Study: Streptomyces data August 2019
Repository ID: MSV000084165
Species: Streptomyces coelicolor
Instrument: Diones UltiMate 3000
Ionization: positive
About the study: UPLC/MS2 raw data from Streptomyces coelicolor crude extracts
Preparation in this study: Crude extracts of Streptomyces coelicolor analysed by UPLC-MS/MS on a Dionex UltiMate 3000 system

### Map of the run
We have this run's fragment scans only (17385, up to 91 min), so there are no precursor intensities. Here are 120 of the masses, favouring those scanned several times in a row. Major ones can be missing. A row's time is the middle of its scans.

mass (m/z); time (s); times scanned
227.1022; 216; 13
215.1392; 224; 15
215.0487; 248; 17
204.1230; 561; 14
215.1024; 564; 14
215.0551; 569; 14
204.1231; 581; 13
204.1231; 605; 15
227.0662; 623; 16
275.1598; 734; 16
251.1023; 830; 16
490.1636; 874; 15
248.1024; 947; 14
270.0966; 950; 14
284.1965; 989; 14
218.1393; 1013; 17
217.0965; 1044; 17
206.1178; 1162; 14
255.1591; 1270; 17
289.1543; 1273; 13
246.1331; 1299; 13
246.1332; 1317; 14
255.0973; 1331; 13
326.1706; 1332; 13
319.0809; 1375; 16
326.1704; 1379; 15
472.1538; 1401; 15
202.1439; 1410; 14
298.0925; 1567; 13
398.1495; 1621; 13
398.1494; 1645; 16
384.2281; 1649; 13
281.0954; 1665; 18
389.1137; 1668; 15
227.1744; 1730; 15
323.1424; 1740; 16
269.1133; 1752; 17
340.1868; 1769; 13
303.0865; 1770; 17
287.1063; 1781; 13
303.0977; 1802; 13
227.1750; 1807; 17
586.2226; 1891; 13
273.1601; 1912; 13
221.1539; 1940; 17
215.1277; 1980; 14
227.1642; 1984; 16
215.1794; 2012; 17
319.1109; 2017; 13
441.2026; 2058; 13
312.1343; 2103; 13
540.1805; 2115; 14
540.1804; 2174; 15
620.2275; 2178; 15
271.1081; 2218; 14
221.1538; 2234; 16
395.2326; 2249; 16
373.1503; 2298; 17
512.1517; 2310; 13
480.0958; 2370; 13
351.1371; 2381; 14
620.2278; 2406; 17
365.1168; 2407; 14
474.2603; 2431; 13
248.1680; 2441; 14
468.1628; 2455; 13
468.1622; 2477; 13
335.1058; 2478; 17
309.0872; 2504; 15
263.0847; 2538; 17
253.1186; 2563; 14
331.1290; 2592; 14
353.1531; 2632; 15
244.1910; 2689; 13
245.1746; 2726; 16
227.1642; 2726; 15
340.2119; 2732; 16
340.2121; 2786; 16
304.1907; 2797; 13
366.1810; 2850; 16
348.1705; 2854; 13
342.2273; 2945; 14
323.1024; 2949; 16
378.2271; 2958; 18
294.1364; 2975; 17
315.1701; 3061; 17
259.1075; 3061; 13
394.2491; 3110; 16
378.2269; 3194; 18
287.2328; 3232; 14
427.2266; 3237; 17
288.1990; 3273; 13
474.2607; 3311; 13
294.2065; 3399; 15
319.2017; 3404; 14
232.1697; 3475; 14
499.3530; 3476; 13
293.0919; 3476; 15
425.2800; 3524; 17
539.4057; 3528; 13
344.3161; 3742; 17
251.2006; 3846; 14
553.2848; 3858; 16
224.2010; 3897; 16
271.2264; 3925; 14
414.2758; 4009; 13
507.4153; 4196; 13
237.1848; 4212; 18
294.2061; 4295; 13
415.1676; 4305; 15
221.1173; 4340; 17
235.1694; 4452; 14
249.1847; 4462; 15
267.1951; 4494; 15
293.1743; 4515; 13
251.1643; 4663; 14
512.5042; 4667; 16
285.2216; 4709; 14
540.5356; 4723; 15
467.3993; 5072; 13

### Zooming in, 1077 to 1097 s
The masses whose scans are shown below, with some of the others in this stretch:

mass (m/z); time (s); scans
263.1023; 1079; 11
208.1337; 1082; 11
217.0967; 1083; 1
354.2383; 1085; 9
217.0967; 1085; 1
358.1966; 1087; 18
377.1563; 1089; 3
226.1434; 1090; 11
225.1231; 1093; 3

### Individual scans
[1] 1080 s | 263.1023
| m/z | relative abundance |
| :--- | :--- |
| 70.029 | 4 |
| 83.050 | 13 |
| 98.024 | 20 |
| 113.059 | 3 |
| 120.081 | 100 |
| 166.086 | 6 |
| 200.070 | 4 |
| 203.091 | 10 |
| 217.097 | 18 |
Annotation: Likely formula C13H14N2O4 ([M+H]+, ion C13H15N2O4+). Estimated probability 1.00. Likely class: Carboxylic acids and derivatives.
Peaks: 83.050: C5H7O+; 98.024: C4H4NO2+; 120.081: C8H10N+; 166.086: C9H12NO2+ (loss of C4H3NO2); 217.097: C12H13N2O2+ (loss of CH2O2)
Ranked candidates for C13H14N2O4 [M+H]+: 0.16 NC(=O)C=CC(=O)NC(Cc1ccccc1)C(=O)O (in silico); 0.84 not listed

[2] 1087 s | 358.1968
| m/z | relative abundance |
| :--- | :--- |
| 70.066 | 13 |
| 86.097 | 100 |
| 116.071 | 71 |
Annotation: Likely formula C16H27N3O6 ([M+H]+, ion C16H28N3O6+). Estimated probability 0.97.
Peaks: 70.066: C4H8N+; 86.097: C5H12N+; 116.071: C5H10NO2+
Ranked candidates for C16H27N3O6 [M+H]+: 0.12 CCC(C)C(NC(=O)C(CO)NC(C)=O)C(=O)N1CCCC1C(=O)O (in silico); 0.88 not listed

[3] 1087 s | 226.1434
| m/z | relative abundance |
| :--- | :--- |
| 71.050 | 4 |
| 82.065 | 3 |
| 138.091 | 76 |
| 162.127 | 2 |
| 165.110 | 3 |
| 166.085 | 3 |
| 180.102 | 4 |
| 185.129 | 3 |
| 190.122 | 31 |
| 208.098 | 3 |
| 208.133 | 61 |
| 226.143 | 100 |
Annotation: Likely formula C12H19NO3 ([M+H]+, ion C12H20NO3+). Estimated probability 0.96.
Peaks: 71.050: C4H7O+; 138.091: C8H12NO+ (loss of C4H8O2); 166.085: C9H12NO2+ (loss of C3H8O); 180.102: C10H14NO2+ (loss of C2H6O); 190.122: C12H16NO+ (loss of 2 H2O); 208.133: C12H18NO2+ (loss of H2O); 226.143: C12H20NO3+ (precursor)

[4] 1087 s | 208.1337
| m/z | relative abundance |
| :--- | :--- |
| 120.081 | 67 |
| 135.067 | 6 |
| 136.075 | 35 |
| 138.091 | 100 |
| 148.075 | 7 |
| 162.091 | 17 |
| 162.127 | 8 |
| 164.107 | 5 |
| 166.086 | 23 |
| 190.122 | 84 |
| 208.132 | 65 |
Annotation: Composition C12H18NO2+; not identified further. Estimated probability 1.00.
Peaks: 120.081: C8H10N+ (loss of C4H8O2); 136.075: C8H10NO+ (loss of C4H8O); 138.091: C8H12NO+ (loss of C4H6O); 148.075: C9H10NO+ (loss of C3H8O); 162.091: C10H12NO+ (loss of C2H6O); 162.127: C11H16N+ (loss of CH2O2); 164.107: C10H14NO+ (loss of C2H4O); 166.086: C9H12NO2+ (loss of C3H6); 190.122: C12H16NO+ (loss of H2O); 208.132: C12H18NO2+ (precursor)

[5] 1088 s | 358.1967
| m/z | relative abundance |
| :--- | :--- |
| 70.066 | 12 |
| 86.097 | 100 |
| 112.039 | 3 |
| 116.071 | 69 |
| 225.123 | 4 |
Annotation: Likely formula C16H27N3O6 ([M+H]+, ion C16H28N3O6+). Estimated probability 0.97. Likely class: Carboxylic acids and derivatives.
Peaks: 70.066: C4H8N+; 86.097: C5H12N+; 116.071: C5H10NO2+
Ranked candidates for C16H27N3O6 [M+H]+: 0.12 CCC(C)C(NC(=O)C(CO)NC(C)=O)C(=O)N1CCCC1C(=O)O (in silico); 0.88 not listed

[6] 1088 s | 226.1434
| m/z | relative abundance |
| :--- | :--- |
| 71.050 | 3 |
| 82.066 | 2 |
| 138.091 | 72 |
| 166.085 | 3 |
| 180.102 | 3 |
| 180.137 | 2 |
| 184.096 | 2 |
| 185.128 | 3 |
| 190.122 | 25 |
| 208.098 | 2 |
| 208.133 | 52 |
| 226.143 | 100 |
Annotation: Likely formula C12H19NO3 ([M+H]+, ion C12H20NO3+). Estimated probability 0.97.
Peaks: 138.091: C8H12NO+ (loss of C4H8O2); 180.102: C10H14NO2+ (loss of C2H6O); 190.122: C12H16NO+ (loss of 2 H2O); 208.133: C12H18NO2+ (loss of H2O); 226.143: C12H20NO3+ (precursor)

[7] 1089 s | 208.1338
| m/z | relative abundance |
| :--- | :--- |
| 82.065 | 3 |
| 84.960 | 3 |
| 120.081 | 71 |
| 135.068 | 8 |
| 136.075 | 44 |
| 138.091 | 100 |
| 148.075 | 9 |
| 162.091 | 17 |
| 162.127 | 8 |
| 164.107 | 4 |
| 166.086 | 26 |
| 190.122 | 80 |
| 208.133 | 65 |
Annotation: Composition C12H18NO2+; not identified further. Estimated probability 1.00.
Peaks: 120.081: C8H10N+ (loss of C4H8O2); 136.075: C8H10NO+ (loss of C4H8O); 138.091: C8H12NO+ (loss of C4H6O); 148.075: C9H10NO+ (loss of C3H8O); 162.091: C10H12NO+ (loss of C2H6O); 162.127: C11H16N+ (loss of CH2O2); 164.107: C10H14NO+ (loss of C2H4O); 166.086: C9H12NO2+ (loss of C3H6); 190.122: C12H16NO+ (loss of H2O); 208.133: C12H18NO2+ (precursor)

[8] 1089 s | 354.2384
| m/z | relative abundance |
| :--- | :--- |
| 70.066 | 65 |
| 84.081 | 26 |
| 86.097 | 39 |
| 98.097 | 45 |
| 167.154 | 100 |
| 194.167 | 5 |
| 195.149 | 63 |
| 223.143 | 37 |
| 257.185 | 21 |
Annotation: Likely formula C18H31N3O4 ([M+H]+, ion C18H32N3O4+). Estimated probability 0.94. Likely class: Carboxylic acids and derivatives.
Peaks: 70.066: C4H8N+; 84.081: C5H10N+; 86.097: C5H12N+; 98.097: C6H12N+; 167.154: C10H19N2+; 195.149: C11H19N2O+; 223.143: C12H19N2O2+; 257.185: C13H25N2O3+ (loss of C5H7NO)

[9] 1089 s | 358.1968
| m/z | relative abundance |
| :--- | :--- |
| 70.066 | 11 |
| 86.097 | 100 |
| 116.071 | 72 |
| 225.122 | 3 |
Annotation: Likely formula C16H27N3O6 ([M+H]+, ion C16H28N3O6+). Estimated probability 0.97.
Peaks: 70.066: C4H8N+; 86.097: C5H12N+; 116.071: C5H10NO2+
Ranked candidates for C16H27N3O6 [M+H]+: 0.12 CCC(C)C(NC(=O)C(CO)NC(C)=O)C(=O)N1CCCC1C(=O)O (in silico); 0.88 not listed

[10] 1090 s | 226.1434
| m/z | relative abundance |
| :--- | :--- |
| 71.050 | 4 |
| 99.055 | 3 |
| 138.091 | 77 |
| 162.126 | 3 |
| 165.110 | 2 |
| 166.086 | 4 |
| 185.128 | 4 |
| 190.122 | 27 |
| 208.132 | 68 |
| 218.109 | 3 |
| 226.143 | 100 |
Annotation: Likely formula C12H19NO3 ([M+H]+, ion C12H20NO3+). Estimated probability 0.97.
Peaks: 71.050: C4H7O+; 138.091: C8H12NO+ (loss of C4H8O2); 166.086: C9H12NO2+ (loss of C3H8O); 190.122: C12H16NO+ (loss of 2 H2O); 208.132: C12H18NO2+ (loss of H2O); 226.143: C12H20NO3+ (precursor)

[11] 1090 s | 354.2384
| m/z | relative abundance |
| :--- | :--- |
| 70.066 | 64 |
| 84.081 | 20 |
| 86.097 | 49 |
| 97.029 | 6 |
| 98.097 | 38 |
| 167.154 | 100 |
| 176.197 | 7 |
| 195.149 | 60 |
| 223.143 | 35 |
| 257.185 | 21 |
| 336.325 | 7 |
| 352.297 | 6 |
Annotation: Likely formula C18H31N3O4 ([M+H]+, ion C18H32N3O4+). Estimated probability 0.94. Likely class: Carboxylic acids and derivatives.
Peaks: 70.066: C4H8N+; 84.081: C5H10N+; 86.097: C5H12N+; 97.029: C5H5O2+; 98.097: C6H12N+; 167.154: C10H19N2+; 195.149: C11H19N2O+; 223.143: C12H19N2O2+; 257.185: C13H25N2O3+ (loss of C5H7NO)

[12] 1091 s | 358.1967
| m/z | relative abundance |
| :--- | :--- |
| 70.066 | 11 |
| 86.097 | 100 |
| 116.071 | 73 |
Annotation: Likely formula C16H27N3O6 ([M+H]+, ion C16H28N3O6+). Estimated probability 0.97.
Peaks: 70.066: C4H8N+; 86.097: C5H12N+; 116.071: C5H10NO2+
Ranked candidates for C16H27N3O6 [M+H]+: 0.12 CCC(C)C(NC(=O)C(CO)NC(C)=O)C(=O)N1CCCC1C(=O)O (in silico); 0.88 not listed

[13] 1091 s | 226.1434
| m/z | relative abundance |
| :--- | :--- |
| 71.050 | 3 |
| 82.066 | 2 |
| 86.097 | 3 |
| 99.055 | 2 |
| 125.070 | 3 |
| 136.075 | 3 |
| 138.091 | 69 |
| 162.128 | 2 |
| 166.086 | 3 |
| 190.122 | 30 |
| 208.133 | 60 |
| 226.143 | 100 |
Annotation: Likely formula C12H19NO3 ([M+H]+, ion C12H20NO3+). Estimated probability 0.97.
Peaks: 71.050: C4H7O+; 138.091: C8H12NO+ (loss of C4H8O2); 166.086: C9H12NO2+ (loss of C3H8O); 190.122: C12H16NO+ (loss of 2 H2O); 208.133: C12H18NO2+ (loss of H2O); 226.143: C12H20NO3+ (precursor)

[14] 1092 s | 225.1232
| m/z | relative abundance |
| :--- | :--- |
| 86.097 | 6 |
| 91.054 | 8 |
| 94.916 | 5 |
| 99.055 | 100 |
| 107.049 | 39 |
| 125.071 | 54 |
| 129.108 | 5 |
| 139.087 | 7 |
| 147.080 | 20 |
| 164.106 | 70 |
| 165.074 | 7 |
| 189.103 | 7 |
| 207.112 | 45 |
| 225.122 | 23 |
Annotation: Likely formula C11H16N2O3 ([M+H]+, ion C11H17N2O3+). Estimated probability 0.97.
Peaks: 86.097: C5H12N+; 91.054: C7H7+; 99.055: C4H7N2O+; 107.049: C7H7O+; 125.071: C6H9N2O+; 139.087: C7H11N2O+ (loss of C4H6O2); 147.080: C10H11O+ (loss of CH6N2O2); 164.106: C10H14NO+ (loss of CH3NO2); 189.103: C11H13N2O+ (loss of 2 H2O); 207.112: C11H15N2O2+ (loss of H2O); 225.122: C11H17N2O3+ (precursor)

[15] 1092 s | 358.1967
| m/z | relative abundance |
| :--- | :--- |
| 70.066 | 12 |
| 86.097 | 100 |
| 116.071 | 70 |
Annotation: Likely formula C16H27N3O6 ([M+H]+, ion C16H28N3O6+). Estimated probability 0.97. Likely class: Carboxylic acids and derivatives.
Peaks: 70.066: C4H8N+; 86.097: C5H12N+; 116.071: C5H10NO2+
Ranked candidates for C16H27N3O6 [M+H]+: 0.12 CCC(C)C(NC(=O)C(CO)NC(C)=O)C(=O)N1CCCC1C(=O)O (in silico); 0.88 not listed

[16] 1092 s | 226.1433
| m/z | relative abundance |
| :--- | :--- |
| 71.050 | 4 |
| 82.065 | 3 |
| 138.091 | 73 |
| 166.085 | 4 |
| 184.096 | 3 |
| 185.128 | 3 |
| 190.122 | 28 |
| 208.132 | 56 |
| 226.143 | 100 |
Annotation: Likely formula C12H19NO3 ([M+H]+, ion C12H20NO3+). Estimated probability 0.97.
Peaks: 71.050: C4H7O+; 82.065: C5H8N+; 138.091: C8H12NO+ (loss of C4H8O2); 166.085: C9H12NO2+ (loss of C3H8O); 184.096: C9H14NO3+ (loss of C3H6); 190.122: C12H16NO+ (loss of 2 H2O); 208.132: C12H18NO2+ (loss of H2O); 226.143: C12H20NO3+ (precursor)

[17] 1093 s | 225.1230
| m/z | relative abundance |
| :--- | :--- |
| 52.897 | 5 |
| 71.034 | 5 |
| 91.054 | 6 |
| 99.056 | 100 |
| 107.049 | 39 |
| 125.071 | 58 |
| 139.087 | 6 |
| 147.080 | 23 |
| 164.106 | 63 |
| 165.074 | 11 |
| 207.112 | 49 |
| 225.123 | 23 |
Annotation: Likely formula C11H16N2O3 ([M+H]+, ion C11H17N2O3+). Estimated probability 0.97.
Peaks: 91.054: C7H7+; 99.056: C4H7N2O+; 107.049: C7H7O+; 125.071: C6H9N2O+; 139.087: C7H11N2O+ (loss of C4H6O2); 147.080: C10H11O+ (loss of CH6N2O2); 164.106: C10H14NO+ (loss of CH3NO2); 207.112: C11H15N2O2+ (loss of H2O); 225.123: C11H17N2O3+ (precursor)

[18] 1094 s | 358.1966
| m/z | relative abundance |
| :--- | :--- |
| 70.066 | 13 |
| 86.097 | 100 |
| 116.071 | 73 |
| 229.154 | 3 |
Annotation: Likely formula C16H27N3O6 ([M+H]+, ion C16H28N3O6+). Estimated probability 0.97. Likely class: Carboxylic acids and derivatives.
Peaks: 70.066: C4H8N+; 86.097: C5H12N+; 116.071: C5H10NO2+
Ranked candidates for C16H27N3O6 [M+H]+: 0.12 CCC(C)C(NC(=O)C(CO)NC(C)=O)C(=O)N1CCCC1C(=O)O (in silico); 0.88 not listed

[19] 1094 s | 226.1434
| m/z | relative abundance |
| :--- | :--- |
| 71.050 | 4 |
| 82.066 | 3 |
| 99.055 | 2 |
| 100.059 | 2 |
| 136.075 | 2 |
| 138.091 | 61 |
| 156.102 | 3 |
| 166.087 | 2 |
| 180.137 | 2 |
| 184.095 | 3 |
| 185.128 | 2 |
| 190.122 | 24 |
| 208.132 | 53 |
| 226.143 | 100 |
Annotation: Likely formula C12H19NO3 ([M+H]+, ion C12H20NO3+). Estimated probability 0.96.
Peaks: 71.050: C4H7O+; 82.066: C5H8N+; 138.091: C8H12NO+ (loss of C4H8O2); 156.102: C8H14NO2+ (loss of C4H6O); 190.122: C12H16NO+ (loss of 2 H2O); 208.132: C12H18NO2+ (loss of H2O); 226.143: C12H20NO3+ (precursor)

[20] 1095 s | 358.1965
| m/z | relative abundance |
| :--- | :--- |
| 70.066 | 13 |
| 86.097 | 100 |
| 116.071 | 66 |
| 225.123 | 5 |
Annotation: Likely formula C16H27N3O6 ([M+H]+, ion C16H28N3O6+). Estimated probability 0.97. Likely class: Carboxylic acids and derivatives.
Peaks: 70.066: C4H8N+; 86.097: C5H12N+; 116.071: C5H10NO2+; 225.123: C11H17N2O3+
Ranked candidates for C16H27N3O6 [M+H]+: 0.12 CCC(C)C(NC(=O)C(CO)NC(C)=O)C(=O)N1CCCC1C(=O)O (in silico); 0.88 not listed

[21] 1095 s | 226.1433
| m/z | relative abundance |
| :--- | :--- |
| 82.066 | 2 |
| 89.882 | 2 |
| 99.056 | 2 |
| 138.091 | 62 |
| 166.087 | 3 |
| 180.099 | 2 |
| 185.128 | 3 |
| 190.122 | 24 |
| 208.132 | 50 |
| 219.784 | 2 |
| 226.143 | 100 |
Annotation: Likely formula C12H19NO3 ([M+H]+, ion C12H20NO3+). Estimated probability 0.97.
Peaks: 138.091: C8H12NO+ (loss of C4H8O2); 166.087: C9H12NO2+ (loss of C3H8O); 190.122: C12H16NO+ (loss of 2 H2O); 208.132: C12H18NO2+ (loss of H2O); 226.143: C12H20NO3+ (precursor)

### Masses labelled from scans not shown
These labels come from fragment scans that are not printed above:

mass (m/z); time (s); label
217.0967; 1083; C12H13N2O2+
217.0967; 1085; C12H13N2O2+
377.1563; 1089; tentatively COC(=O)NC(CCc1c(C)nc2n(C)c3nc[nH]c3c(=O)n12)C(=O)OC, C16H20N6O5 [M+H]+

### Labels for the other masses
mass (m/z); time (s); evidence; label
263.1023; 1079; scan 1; probably C13H14N2O4 [M+H]+
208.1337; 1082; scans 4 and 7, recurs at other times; C12H18NO2+ (perhaps background, or a peak's tail)
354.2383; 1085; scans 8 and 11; probably C18H31N3O4 [M+H]+
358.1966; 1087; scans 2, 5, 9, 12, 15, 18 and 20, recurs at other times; probably C16H27N3O6 [M+H]+ (perhaps background, or a peak's tail)
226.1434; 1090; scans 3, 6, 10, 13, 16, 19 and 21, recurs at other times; probably C12H19NO3 [M+H]+ (perhaps background, or a peak's tail)
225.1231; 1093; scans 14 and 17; probably C11H16N2O3 [M+H]+